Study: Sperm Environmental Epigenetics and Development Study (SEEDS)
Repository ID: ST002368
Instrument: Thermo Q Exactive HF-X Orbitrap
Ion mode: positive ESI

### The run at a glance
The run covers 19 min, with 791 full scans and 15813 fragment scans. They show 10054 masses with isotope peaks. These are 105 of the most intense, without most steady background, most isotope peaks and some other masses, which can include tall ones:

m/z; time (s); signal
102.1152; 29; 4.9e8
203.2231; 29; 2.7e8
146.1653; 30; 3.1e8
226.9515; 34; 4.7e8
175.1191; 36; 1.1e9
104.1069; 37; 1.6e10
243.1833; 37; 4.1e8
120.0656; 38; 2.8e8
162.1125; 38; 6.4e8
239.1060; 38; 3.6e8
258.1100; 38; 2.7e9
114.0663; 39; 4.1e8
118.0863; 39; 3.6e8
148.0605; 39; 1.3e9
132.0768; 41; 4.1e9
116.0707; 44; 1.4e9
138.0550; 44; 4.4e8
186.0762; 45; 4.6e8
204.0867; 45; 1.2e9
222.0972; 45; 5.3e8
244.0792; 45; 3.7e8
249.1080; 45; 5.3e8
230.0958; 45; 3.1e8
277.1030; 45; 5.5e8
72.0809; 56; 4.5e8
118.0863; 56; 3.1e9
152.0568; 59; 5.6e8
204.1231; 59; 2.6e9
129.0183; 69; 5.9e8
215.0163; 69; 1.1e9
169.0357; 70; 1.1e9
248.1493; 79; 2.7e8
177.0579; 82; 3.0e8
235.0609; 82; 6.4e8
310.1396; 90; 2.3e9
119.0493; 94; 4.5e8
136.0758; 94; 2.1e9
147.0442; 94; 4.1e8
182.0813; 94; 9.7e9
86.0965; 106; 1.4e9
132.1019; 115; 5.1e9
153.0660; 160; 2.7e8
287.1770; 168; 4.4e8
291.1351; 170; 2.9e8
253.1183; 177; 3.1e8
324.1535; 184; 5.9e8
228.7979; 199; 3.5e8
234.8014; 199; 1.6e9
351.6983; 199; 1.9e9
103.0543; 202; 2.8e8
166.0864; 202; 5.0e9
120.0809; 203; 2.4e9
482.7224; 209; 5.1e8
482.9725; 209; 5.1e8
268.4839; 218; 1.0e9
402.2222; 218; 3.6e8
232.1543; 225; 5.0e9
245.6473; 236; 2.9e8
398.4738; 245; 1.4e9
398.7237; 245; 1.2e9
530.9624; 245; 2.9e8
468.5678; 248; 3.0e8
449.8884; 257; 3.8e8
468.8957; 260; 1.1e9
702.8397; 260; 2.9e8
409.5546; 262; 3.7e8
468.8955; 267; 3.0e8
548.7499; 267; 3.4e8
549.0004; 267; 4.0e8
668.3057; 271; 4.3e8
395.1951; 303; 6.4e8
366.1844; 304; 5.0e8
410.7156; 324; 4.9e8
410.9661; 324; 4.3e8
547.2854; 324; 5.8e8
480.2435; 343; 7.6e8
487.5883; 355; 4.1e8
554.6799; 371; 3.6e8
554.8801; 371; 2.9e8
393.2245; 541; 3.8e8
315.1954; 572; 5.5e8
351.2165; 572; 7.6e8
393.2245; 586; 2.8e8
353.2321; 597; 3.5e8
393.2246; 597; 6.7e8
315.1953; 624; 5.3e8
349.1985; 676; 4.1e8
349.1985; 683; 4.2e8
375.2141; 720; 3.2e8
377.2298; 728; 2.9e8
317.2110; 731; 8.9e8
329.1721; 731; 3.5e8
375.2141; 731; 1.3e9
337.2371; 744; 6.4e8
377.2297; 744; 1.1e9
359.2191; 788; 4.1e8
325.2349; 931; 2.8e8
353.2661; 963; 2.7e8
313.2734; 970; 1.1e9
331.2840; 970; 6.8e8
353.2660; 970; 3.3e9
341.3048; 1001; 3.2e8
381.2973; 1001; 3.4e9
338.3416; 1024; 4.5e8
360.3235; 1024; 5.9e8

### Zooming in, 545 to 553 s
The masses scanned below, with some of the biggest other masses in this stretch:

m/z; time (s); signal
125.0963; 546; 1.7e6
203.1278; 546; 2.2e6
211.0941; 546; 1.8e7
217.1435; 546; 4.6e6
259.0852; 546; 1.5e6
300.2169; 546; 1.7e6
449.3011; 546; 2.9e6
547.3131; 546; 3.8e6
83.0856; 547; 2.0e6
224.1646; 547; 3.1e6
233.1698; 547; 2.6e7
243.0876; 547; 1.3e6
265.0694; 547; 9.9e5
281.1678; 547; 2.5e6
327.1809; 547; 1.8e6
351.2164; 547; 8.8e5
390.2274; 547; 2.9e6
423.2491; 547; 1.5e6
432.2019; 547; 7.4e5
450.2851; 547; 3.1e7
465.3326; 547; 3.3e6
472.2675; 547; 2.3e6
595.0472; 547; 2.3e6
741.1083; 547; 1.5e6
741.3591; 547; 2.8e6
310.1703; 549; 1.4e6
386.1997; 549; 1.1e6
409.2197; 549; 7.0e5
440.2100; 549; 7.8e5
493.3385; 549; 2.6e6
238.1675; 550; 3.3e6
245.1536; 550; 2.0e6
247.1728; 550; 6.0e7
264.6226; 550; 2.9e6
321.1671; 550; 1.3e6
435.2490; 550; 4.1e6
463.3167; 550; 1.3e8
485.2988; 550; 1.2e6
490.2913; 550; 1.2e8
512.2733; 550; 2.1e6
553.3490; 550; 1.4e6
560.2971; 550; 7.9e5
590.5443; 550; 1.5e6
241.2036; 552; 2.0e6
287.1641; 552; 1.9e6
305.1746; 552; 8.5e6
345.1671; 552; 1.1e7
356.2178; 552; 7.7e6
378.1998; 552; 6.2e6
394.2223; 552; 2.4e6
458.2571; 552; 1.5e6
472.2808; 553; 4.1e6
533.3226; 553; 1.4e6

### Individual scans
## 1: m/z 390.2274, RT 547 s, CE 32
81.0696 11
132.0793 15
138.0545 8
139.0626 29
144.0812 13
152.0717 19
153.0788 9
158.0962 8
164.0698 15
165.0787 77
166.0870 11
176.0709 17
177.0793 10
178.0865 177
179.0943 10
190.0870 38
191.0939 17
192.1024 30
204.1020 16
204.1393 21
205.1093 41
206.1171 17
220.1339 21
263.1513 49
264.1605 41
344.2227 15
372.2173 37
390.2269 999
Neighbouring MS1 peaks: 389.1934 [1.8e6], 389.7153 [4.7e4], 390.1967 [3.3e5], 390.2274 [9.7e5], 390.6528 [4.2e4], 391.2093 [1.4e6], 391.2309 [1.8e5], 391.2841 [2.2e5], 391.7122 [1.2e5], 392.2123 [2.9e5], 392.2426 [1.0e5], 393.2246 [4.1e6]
Ion formula C22H32NO5+; adduct and structure open.
Peak formulas, by exact mass: 81.0696 C6H9+; 138.0545 C7H8NO2+; 139.0626 C7H9NO2+•; 144.0812 C10H10N+; 152.0717 C8H10NO2+; 158.0962 C11H12N+; 164.0698 C9H10NO2+; 165.0787 C9H11NO2+•; 166.0870 C9H12NO2+; 176.0709 C10H10NO2+; 178.0865 C10H12NO2+; 190.0870 C11H12NO2+; 192.1024 C11H14NO2+ (C11H18O3 lost); 204.1020 C12H14NO2+ (C10H18O3 lost); 204.1393 C13H18NO+ (C9H14O4 lost); 205.1093 C12H15NO2+•; 206.1171 C12H16NO2+ (C10H16O3 lost); 220.1339 C13H18NO2+ (C9H14O3 lost); 263.1513 C15H21NO3+•; 264.1605 C15H22NO3+ (C7H10O2 lost); 344.2227 C21H30NO3+ (CH2O2 lost); 372.2173 C22H30NO4+ (H2O lost); 390.2269 C22H32NO5+ precursor

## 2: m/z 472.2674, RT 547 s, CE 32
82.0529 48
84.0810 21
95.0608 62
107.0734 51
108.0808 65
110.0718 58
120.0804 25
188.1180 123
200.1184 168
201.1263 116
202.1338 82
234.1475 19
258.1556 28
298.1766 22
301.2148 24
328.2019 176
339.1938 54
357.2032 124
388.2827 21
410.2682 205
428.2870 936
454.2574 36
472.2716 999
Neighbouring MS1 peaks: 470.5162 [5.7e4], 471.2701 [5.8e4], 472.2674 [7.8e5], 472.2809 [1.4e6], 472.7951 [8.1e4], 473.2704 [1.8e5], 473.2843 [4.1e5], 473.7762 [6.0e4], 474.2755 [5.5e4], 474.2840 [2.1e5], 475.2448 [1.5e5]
By mass alone: 110.0718 C5H8N3+, 108.0808 C7H10N+, 95.0608 C5H7N2+. The spectrum may be mixed.

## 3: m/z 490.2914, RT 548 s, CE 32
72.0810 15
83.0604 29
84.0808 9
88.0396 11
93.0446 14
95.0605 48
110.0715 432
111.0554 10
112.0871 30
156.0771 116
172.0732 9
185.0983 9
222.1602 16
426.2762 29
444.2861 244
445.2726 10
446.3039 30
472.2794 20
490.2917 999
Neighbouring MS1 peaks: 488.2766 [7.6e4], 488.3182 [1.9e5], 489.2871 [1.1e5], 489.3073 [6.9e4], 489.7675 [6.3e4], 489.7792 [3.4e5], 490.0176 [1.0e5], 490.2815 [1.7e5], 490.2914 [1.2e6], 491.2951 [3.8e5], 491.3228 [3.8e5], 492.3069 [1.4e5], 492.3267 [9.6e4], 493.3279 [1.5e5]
Ion C26H40N3O6+, likely [M+H]+ of C26H39N3O6; structure open. Class: Carboxylic acids and derivatives.
Peak formulas, by exact mass: 83.0604 C4H7N2+; 95.0605 C5H7N2+; 110.0715 C5H8N3+; 112.0871 C5H10N3+; 156.0771 C6H10N3O2+; 426.2762 C25H36N3O3+ (CH2O2 + H2O lost); 444.2861 C25H38N3O4+ (CH2O2 lost); 490.2917 C26H40N3O6+ precursor
Ranked candidates for C26H39N3O6 [M+H]+: O=C(CCCCCCC1C(=O)C=CC1C=CC(O)CCCCCO)NC(Cc1cnc[nH]1)C(=O)O (in silico): 0.09; CCCCCC(O)C=CC1C(O)CC(=O)C1CC=CCCCC(=O)NC(Cc1cnc[nH]1)C(=O)O (in silico): 0.04; not listed: 0.87

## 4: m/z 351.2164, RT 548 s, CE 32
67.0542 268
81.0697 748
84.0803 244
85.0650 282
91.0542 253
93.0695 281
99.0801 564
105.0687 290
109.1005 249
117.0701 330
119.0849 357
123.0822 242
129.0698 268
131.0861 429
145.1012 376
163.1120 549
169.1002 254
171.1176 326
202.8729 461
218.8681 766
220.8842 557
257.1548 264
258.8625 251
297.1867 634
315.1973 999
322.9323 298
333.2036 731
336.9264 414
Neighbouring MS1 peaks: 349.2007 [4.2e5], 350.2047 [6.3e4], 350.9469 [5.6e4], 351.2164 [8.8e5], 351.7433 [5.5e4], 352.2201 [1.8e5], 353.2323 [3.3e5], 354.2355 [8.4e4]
By mass alone: 171.1176 C13H15+, 163.1120 C11H15O+, 145.1012 C11H13+, 131.0861 C10H11+, 129.0698 C10H9+, 117.0701 C9H9+, 99.0801 C6H11O+, 93.0695 C7H9+, 91.0542 C7H7+, 85.0650 C5H9O+, 84.0803 C5H10N+, 81.0697 C6H9+, 67.0542 C5H7+. Commonly read as 91.0542 (benzyl or tropylium), 84.0803 (lysine or pipecolate immonium), though other structures fit.

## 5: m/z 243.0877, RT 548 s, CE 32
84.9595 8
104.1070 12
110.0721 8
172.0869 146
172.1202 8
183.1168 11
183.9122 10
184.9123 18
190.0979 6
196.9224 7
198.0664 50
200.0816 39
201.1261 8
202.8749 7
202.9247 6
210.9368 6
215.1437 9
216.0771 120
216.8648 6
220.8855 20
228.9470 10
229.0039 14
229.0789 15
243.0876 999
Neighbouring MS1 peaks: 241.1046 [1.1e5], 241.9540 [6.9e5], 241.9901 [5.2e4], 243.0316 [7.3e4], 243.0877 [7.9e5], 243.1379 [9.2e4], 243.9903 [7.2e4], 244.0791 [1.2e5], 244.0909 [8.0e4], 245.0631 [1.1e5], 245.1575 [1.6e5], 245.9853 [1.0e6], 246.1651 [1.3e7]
Likely lumichrome, Cc1cc2nc3[nH]c(=O)[nH]c(=O)c3nc2cc1C or a close isomer (C12H10N4O2, [M+H]+). This scan alone may not settle the call.
Peak formulas, by exact mass: 172.0869 C10H10N3+ (C2HNO2 lost); 198.0664 C11H8N3O+ (CH3NO lost); 200.0816 C11H10N3O+ (HNCO lost); 216.0771 C11H10N3O2+ (HCN lost); 243.0876 C12H11N4O2+ precursor
Ranked candidates for C12H10N4O2 [M+H]+: lumichrome, Cc1cc2nc3[nH]c(=O)[nH]c(=O)c3nc2cc1C: 0.30; not listed: 0.70

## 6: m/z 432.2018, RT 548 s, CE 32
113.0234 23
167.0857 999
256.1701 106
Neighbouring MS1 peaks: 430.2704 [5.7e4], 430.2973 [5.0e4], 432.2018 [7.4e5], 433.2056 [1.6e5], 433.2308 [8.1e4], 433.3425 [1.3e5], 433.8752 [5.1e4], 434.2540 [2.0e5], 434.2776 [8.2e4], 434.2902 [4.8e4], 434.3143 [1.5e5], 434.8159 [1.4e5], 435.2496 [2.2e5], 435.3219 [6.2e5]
Ion formula C23H30NO7+; adduct and structure open. Class: Organooxygen compounds.
Peak formulas, by exact mass: 167.0857 C13H11+; 256.1701 C17H22NO+ (C6H8O6 lost)

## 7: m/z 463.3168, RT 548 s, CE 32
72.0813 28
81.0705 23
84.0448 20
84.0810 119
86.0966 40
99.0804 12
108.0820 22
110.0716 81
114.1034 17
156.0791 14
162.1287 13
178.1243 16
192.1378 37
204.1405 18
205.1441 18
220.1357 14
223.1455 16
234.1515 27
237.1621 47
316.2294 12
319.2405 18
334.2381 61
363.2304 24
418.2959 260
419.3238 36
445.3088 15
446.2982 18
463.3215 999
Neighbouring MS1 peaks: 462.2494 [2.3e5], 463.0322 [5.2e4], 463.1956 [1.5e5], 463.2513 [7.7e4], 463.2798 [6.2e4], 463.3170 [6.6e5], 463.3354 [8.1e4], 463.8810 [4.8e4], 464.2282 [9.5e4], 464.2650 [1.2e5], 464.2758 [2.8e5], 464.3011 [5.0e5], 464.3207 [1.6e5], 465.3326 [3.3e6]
Precursor loses CH3NO to 418.2959. By mass alone: 110.0716 C5H8N3+, 86.0966 C5H12N+, 84.0810 C5H10N+, 84.0448 C4H6NO+, 81.0705 C6H9+, 72.0813 C4H10N+. Commonly read as 110.0716 (histidine immonium), 86.0966 (leucine or isoleucine immonium), 84.0810 (lysine or pipecolate immonium), though other structures fit.

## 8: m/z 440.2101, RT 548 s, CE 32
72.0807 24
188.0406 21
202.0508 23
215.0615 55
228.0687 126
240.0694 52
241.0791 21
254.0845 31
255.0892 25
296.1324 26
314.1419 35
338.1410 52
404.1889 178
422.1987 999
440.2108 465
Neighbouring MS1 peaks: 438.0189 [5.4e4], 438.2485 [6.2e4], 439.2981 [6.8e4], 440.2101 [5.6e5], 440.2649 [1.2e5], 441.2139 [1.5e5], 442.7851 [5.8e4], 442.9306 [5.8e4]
Precursor loses H2O to 422.1987, 2 H2O to 404.1889.

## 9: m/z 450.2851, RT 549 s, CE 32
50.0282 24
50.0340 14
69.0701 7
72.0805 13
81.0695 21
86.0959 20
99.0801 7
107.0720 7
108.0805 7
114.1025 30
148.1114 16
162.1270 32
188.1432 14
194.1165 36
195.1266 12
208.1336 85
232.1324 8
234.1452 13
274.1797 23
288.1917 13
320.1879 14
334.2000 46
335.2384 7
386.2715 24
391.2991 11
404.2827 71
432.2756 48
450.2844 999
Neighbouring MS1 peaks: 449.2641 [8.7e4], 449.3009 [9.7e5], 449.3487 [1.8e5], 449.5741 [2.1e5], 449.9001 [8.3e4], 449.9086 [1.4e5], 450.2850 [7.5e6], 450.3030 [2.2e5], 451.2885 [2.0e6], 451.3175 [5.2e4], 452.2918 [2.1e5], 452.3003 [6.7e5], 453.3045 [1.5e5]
Tentative composition C25H40NO6+. This scan alone may not settle the call.

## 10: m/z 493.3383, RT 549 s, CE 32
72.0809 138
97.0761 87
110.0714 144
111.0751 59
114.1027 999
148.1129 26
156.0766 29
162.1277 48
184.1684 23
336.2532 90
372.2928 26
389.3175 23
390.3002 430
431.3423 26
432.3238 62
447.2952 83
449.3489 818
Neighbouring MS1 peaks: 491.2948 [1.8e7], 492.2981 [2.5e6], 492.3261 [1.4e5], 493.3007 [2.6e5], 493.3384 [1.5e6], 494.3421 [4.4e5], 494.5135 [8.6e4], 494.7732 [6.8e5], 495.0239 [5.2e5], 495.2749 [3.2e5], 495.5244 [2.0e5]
Tentative composition C26H45N4O5+.
Peak formulas, by exact mass: 72.0809 C4H10N+; 97.0761 C5H9N2+; 110.0714 C5H8N3+; 114.1027 C5H12N3+; 162.1277 C11H16N+; 336.2532 C20H34NO3+ (C6H11N3O2 lost); 390.3002 C24H40NO3+ (C2H5N3O2 lost); 432.3238 C25H42N3O3+ (CH3NO2 lost); 449.3489 C25H45N4O3+ (CO2 lost)

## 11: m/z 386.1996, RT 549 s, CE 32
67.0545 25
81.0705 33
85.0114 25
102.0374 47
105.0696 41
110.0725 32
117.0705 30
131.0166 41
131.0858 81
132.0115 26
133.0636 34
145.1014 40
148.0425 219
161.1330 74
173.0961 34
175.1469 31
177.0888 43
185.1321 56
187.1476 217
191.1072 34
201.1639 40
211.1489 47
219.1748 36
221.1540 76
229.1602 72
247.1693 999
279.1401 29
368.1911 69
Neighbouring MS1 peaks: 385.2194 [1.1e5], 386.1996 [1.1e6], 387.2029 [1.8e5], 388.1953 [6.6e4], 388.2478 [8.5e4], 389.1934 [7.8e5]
Ion C19H32NO5S+, likely [M+H]+ of C19H31NO5S; structure open.
Peak formulas, by exact mass: 102.0374 C4H8NS+; 105.0696 C8H9+; 131.0166 C5H7O2S+; 131.0858 C10H11+; 145.1014 C11H13+; 148.0425 C5H10NO2S+; 161.1330 C12H17+; 185.1321 C14H17+; 187.1476 C14H19+ (C5H13NO5S lost); 201.1639 C15H21+ (C4H11NO5S lost); 211.1489 C16H19+; 221.1540 C14H21O2+ (C5H11NO3S lost); 247.1693 C16H23O2+ (C3H9NO3S lost)

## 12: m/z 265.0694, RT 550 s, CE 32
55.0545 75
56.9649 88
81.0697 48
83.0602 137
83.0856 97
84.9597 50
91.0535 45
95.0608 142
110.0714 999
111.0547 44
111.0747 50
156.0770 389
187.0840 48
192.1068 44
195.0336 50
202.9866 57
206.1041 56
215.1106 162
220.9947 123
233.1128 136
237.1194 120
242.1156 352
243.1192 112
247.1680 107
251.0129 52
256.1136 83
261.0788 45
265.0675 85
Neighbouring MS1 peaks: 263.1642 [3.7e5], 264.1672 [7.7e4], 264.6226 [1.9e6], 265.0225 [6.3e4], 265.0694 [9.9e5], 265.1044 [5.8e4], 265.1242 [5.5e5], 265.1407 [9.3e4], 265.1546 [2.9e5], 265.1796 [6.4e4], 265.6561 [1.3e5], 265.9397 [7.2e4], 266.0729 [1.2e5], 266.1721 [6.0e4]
Elutes with scan 5, and the two masses fit one molecule, C12H10N4O2, as [M+H]+ there and [M+Na]+ here. The ion is then C12H10N4NaO2+.

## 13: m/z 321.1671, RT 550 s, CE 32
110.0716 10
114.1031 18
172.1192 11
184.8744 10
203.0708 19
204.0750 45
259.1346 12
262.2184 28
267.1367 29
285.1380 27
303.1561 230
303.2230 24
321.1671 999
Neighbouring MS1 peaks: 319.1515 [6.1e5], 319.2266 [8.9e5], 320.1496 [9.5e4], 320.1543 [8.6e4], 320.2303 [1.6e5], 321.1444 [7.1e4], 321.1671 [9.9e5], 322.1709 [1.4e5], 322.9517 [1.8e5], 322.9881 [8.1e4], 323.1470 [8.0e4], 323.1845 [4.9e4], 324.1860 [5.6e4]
Formula candidates: C14H21N6O3+ 0.82. If right, neutral C14H20N6O3, [M+H]+. If C14H21N6O3+: assigned product ions: 303.1561 C14H19N6O2+, 172.1192 C6H14N5O+, 114.1031 C5H12N3+, 110.0716 C5H8N3+. Precursor loses H2O to 303.1561, 3 H2O to 267.1367.

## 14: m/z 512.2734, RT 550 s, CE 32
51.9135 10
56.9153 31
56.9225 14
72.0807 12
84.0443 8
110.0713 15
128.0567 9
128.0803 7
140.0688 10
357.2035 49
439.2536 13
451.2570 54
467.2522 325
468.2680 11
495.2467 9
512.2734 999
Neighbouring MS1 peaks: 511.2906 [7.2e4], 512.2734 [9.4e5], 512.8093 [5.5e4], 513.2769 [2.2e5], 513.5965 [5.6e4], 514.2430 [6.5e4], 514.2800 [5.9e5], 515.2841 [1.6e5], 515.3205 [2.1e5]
Appears at about the same time as scan 3, and together they fit one molecule, C26H39N3O6, as [M+H]+ there and [M+Na]+ here. That would make the ion C26H39N3NaO6+.
Peak formulas, by exact mass: 110.0713 C5H8N3+; 451.2570 C25H36N2NaO4+ (CH3NO2 lost); 467.2522 C25H36N2NaO5+ (CH3NO lost); 512.2734 C26H39N3NaO6+ precursor

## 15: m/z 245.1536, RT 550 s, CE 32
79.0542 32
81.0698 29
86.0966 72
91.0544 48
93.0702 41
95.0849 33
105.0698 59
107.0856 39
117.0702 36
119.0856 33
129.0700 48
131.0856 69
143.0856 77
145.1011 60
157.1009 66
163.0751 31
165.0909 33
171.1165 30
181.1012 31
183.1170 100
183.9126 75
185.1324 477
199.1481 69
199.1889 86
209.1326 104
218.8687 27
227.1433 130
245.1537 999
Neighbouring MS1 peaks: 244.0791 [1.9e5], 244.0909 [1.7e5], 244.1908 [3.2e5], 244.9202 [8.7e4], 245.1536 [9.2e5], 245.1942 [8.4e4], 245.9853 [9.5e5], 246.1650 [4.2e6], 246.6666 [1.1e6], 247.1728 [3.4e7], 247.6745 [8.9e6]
Precursor loses H2O to 227.1433, 2 H2O to 209.1326, CH2O2 to 199.1481, C2H4O2 to 185.1324. By mass alone: 171.1165 C13H15+, 157.1009 C12H13+, 145.1011 C11H13+, 143.0856 C11H11+, 131.0856 C10H11+, 129.0700 C10H9+, 119.0856 C9H11+, 117.0702 C9H9+, 107.0856 C8H11+, 105.0698 C8H9+, 93.0702 C7H9+, 91.0544 C7H7+, 86.0966 C5H12N+, 81.0698 C6H9+, 79.0542 C6H7+. Commonly read as 86.0966 (leucine or isoleucine immonium), though other structures fit.

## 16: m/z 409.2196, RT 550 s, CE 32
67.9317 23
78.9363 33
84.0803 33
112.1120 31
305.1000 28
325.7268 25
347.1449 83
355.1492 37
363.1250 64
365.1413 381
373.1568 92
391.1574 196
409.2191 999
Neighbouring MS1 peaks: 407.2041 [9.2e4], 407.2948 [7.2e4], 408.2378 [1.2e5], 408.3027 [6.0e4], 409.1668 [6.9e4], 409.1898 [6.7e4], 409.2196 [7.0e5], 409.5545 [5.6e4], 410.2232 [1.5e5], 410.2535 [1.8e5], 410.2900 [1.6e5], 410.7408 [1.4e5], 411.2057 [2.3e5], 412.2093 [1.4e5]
Tentative composition C20H34NaO7+. Another ion of the same compound would help confirm this.

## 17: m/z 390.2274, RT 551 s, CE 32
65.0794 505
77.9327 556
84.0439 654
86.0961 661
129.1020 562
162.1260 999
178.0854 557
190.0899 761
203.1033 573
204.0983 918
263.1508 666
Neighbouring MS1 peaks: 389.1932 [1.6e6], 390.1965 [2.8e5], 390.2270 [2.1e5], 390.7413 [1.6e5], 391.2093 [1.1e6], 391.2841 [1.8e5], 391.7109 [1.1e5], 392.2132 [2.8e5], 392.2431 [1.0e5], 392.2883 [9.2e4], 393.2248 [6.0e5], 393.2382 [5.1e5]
Ion formula C22H32NO5+; adduct and structure open. This scan alone may not settle the call. The spectrum may be mixed.

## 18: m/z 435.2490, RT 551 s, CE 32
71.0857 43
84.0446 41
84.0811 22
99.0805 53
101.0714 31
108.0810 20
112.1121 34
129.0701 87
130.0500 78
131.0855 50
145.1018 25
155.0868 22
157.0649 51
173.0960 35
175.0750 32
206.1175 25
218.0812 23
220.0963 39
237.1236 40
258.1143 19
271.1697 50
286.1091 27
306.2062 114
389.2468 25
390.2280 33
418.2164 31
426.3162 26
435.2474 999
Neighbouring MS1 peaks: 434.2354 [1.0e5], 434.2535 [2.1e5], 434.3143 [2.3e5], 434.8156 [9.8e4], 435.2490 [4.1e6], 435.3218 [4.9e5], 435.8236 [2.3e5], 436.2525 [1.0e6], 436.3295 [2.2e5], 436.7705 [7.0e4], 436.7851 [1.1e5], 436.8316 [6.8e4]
Tentative composition C23H35N2O6+.
Peak formulas, by exact mass: 71.0857 C5H11+; 84.0446 C4H6NO+; 84.0811 C5H10N+; 99.0805 C6H11O+; 101.0714 C4H9N2O+; 108.0810 C7H10N+; 112.1121 C7H14N+; 129.0701 C10H9+; 130.0500 C5H8NO3+; 131.0855 C10H11+; 145.1018 C11H13+; 157.0649 C11H9O+; 173.0960 C12H13O+; 175.0750 C11H11O2+; 206.1175 C12H16NO2+; 218.0812 C12H12NO3+; 220.0963 C12H14NO3+; 237.1236 C12H17N2O3+ (C11H18O3 lost); 271.1697 C18H23O2+ (C5H12N2O4 lost); 306.2062 C18H28NO3+ (C5H7NO3 lost); 390.2280 C22H32NO5+ (CH3NO lost); 435.2474 C23H35N2O6+ precursor

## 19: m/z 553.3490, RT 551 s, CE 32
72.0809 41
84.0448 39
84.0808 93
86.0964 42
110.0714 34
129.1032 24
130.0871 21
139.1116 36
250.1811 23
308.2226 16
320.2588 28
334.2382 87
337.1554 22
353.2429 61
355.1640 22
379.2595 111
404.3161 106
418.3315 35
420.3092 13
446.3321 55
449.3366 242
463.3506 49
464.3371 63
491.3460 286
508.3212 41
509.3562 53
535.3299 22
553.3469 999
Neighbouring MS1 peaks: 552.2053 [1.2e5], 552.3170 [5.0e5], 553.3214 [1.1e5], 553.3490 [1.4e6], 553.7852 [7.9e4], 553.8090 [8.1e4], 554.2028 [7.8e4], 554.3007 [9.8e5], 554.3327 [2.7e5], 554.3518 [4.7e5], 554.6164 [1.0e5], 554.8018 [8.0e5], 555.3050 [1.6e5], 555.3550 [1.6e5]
Formula candidates: C29H49N2O8+ 0.78. If C29H49N2O8+: fragment formulas: 464.3371 C27H46NO5+, 449.3366 C26H45N2O4+, 418.3315 C26H44NO3+, 404.3161 C25H42NO3+, 379.2595 C21H35N2O4+, 353.2429 C19H33N2O4+, 334.2382 C20H32NO3+, 320.2588 C20H34NO2+, 308.2226 C18H30NO3+, 250.1811 C15H24NO2+, 139.1116 C9H15O+, 130.0871 C6H12NO2+, 129.1032 C6H13N2O+, 86.0964 C5H12N+, 84.0808 C5H10N+, 84.0448 C4H6NO+, 72.0809 C4H10N+.

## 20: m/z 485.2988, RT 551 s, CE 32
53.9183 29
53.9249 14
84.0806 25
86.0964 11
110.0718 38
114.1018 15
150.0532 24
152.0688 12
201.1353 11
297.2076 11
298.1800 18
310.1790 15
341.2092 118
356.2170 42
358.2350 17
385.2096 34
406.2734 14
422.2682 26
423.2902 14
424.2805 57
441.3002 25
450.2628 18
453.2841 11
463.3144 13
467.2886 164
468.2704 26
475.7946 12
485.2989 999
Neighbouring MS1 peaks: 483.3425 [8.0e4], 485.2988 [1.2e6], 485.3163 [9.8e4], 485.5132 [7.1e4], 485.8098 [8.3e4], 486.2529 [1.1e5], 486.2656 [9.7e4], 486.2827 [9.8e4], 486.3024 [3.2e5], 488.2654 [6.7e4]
Ion C26H42N2NaO5+, likely [M+Na]+ of C26H42N2O5; structure open.
Peak formulas, by exact mass: 84.0806 C5H10N+; 86.0964 C5H12N+; 150.0532 C6H9NNaO2+; 152.0688 C6H11NNaO2+; 298.1800 C19H24NO2+; 310.1790 C18H25NNaO2+ (C8H17NO3 lost); 341.2092 C20H30NaO3+ (C6H12N2O2 lost); 358.2350 C20H33NNaO3+ (C6H9NO2 lost); 385.2096 C20H30N2NaO4+ (C6H12O lost); 406.2734 C25H37NNaO2+ (CH5NO3 lost); 422.2682 C25H37NNaO3+ (CH5NO2 lost); 467.2886 C26H40N2NaO4+ (H2O lost); 485.2989 C26H42N2NaO5+ precursor
Ranked candidates for C26H42N2O5 [M+Na]+: CCCCCC(O)C=CC1=C(CC=CCCCC=O)C(C)N(CCCCC(N)C(=O)O)C1=O (in silico): 0.11; CCCCCC(O)C=CC1C=CC(=O)C1CC=CCCCC(=O)NC(CCCCN)C(=O)O (in silico): 0.04; not listed: 0.85

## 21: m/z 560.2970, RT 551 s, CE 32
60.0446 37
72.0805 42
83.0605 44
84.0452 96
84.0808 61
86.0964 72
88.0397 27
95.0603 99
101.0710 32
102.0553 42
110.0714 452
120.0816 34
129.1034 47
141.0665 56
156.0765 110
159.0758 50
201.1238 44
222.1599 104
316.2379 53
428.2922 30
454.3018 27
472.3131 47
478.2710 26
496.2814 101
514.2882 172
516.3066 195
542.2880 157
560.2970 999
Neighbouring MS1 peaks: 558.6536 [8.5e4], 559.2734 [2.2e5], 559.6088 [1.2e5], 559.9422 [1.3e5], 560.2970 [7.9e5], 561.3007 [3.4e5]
Precursor loses H2O to 542.2880, CO2 to 516.3066, CH2O2 + H2O to 496.2814. By mass alone: 156.0765 C6H10N3O2+, 141.0665 C6H9N2O2+, 110.0714 C5H8N3+, 102.0553 C4H8NO2+, 101.0710 C4H9N2O+, 95.0603 C5H7N2+, 88.0397 C3H6NO2+, 86.0964 C5H12N+, 84.0808 C5H10N+, 83.0605 C4H7N2+, 72.0805 C4H10N+, 60.0446 C2H6NO+. Commonly read as 110.0714 (histidine immonium), 86.0964 (leucine or isoleucine immonium), though other structures fit.

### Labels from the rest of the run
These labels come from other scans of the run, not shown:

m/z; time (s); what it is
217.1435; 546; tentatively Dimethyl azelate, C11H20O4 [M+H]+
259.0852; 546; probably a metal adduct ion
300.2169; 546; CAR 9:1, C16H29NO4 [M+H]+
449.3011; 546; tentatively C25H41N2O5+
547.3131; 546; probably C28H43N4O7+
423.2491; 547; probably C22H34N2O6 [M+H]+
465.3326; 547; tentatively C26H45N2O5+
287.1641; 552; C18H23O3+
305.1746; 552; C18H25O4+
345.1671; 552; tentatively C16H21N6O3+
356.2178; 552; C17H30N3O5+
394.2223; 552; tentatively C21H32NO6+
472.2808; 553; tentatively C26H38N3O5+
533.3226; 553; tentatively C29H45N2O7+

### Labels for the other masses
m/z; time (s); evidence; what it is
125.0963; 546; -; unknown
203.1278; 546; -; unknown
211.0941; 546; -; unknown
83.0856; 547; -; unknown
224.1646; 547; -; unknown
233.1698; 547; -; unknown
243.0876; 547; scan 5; likely lumichrome or an isomer, C12H10N4O2 [M+H]+
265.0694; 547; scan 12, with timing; probably [M+Na]+ of the molecule that gives 243.0876 (likely lumichrome or an isomer)
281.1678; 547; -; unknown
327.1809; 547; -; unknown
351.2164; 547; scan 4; unknown
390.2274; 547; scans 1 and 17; C22H32NO5+
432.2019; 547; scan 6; C23H30NO7+
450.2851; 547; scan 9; tentatively C25H40NO6+
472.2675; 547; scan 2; unknown
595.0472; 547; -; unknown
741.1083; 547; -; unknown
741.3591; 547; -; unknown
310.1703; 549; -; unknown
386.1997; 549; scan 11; probably C19H31NO5S [M+H]+
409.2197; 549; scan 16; tentatively C20H34NaO7+
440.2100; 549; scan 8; unknown
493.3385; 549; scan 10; tentatively C26H45N4O5+
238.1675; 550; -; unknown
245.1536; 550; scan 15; unknown
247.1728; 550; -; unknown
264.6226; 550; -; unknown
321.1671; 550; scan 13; unknown
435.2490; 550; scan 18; tentatively C23H35N2O6+
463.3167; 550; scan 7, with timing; probably [M+H]+ of the molecule that gives 485.2988 (C26H42N2O5)
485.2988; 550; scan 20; probably C26H42N2O5 [M+Na]+
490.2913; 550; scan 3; probably C26H39N3O6 [M+H]+
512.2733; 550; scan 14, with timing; probably [M+Na]+ of the molecule that gives 490.2913 (C26H39N3O6)
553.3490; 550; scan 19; unknown
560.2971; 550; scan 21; unknown
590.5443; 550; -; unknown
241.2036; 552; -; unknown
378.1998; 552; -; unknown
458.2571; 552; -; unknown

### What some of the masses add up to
- At 547 s, 2 masses probably come from one molecule, likely lumichrome or an isomer (C12H10N4O2): 243.0876 [M+H]+ and 265.0694 [M+Na]+.
- At 550 s, 2 masses probably come from one molecule, C26H39N3O6: 490.2913 [M+H]+ and 512.2733 [M+Na]+.
- At 550 s, 2 masses probably come from one molecule, C26H42N2O5: 485.2988 [M+Na]+ and 463.3167 [M+H]+.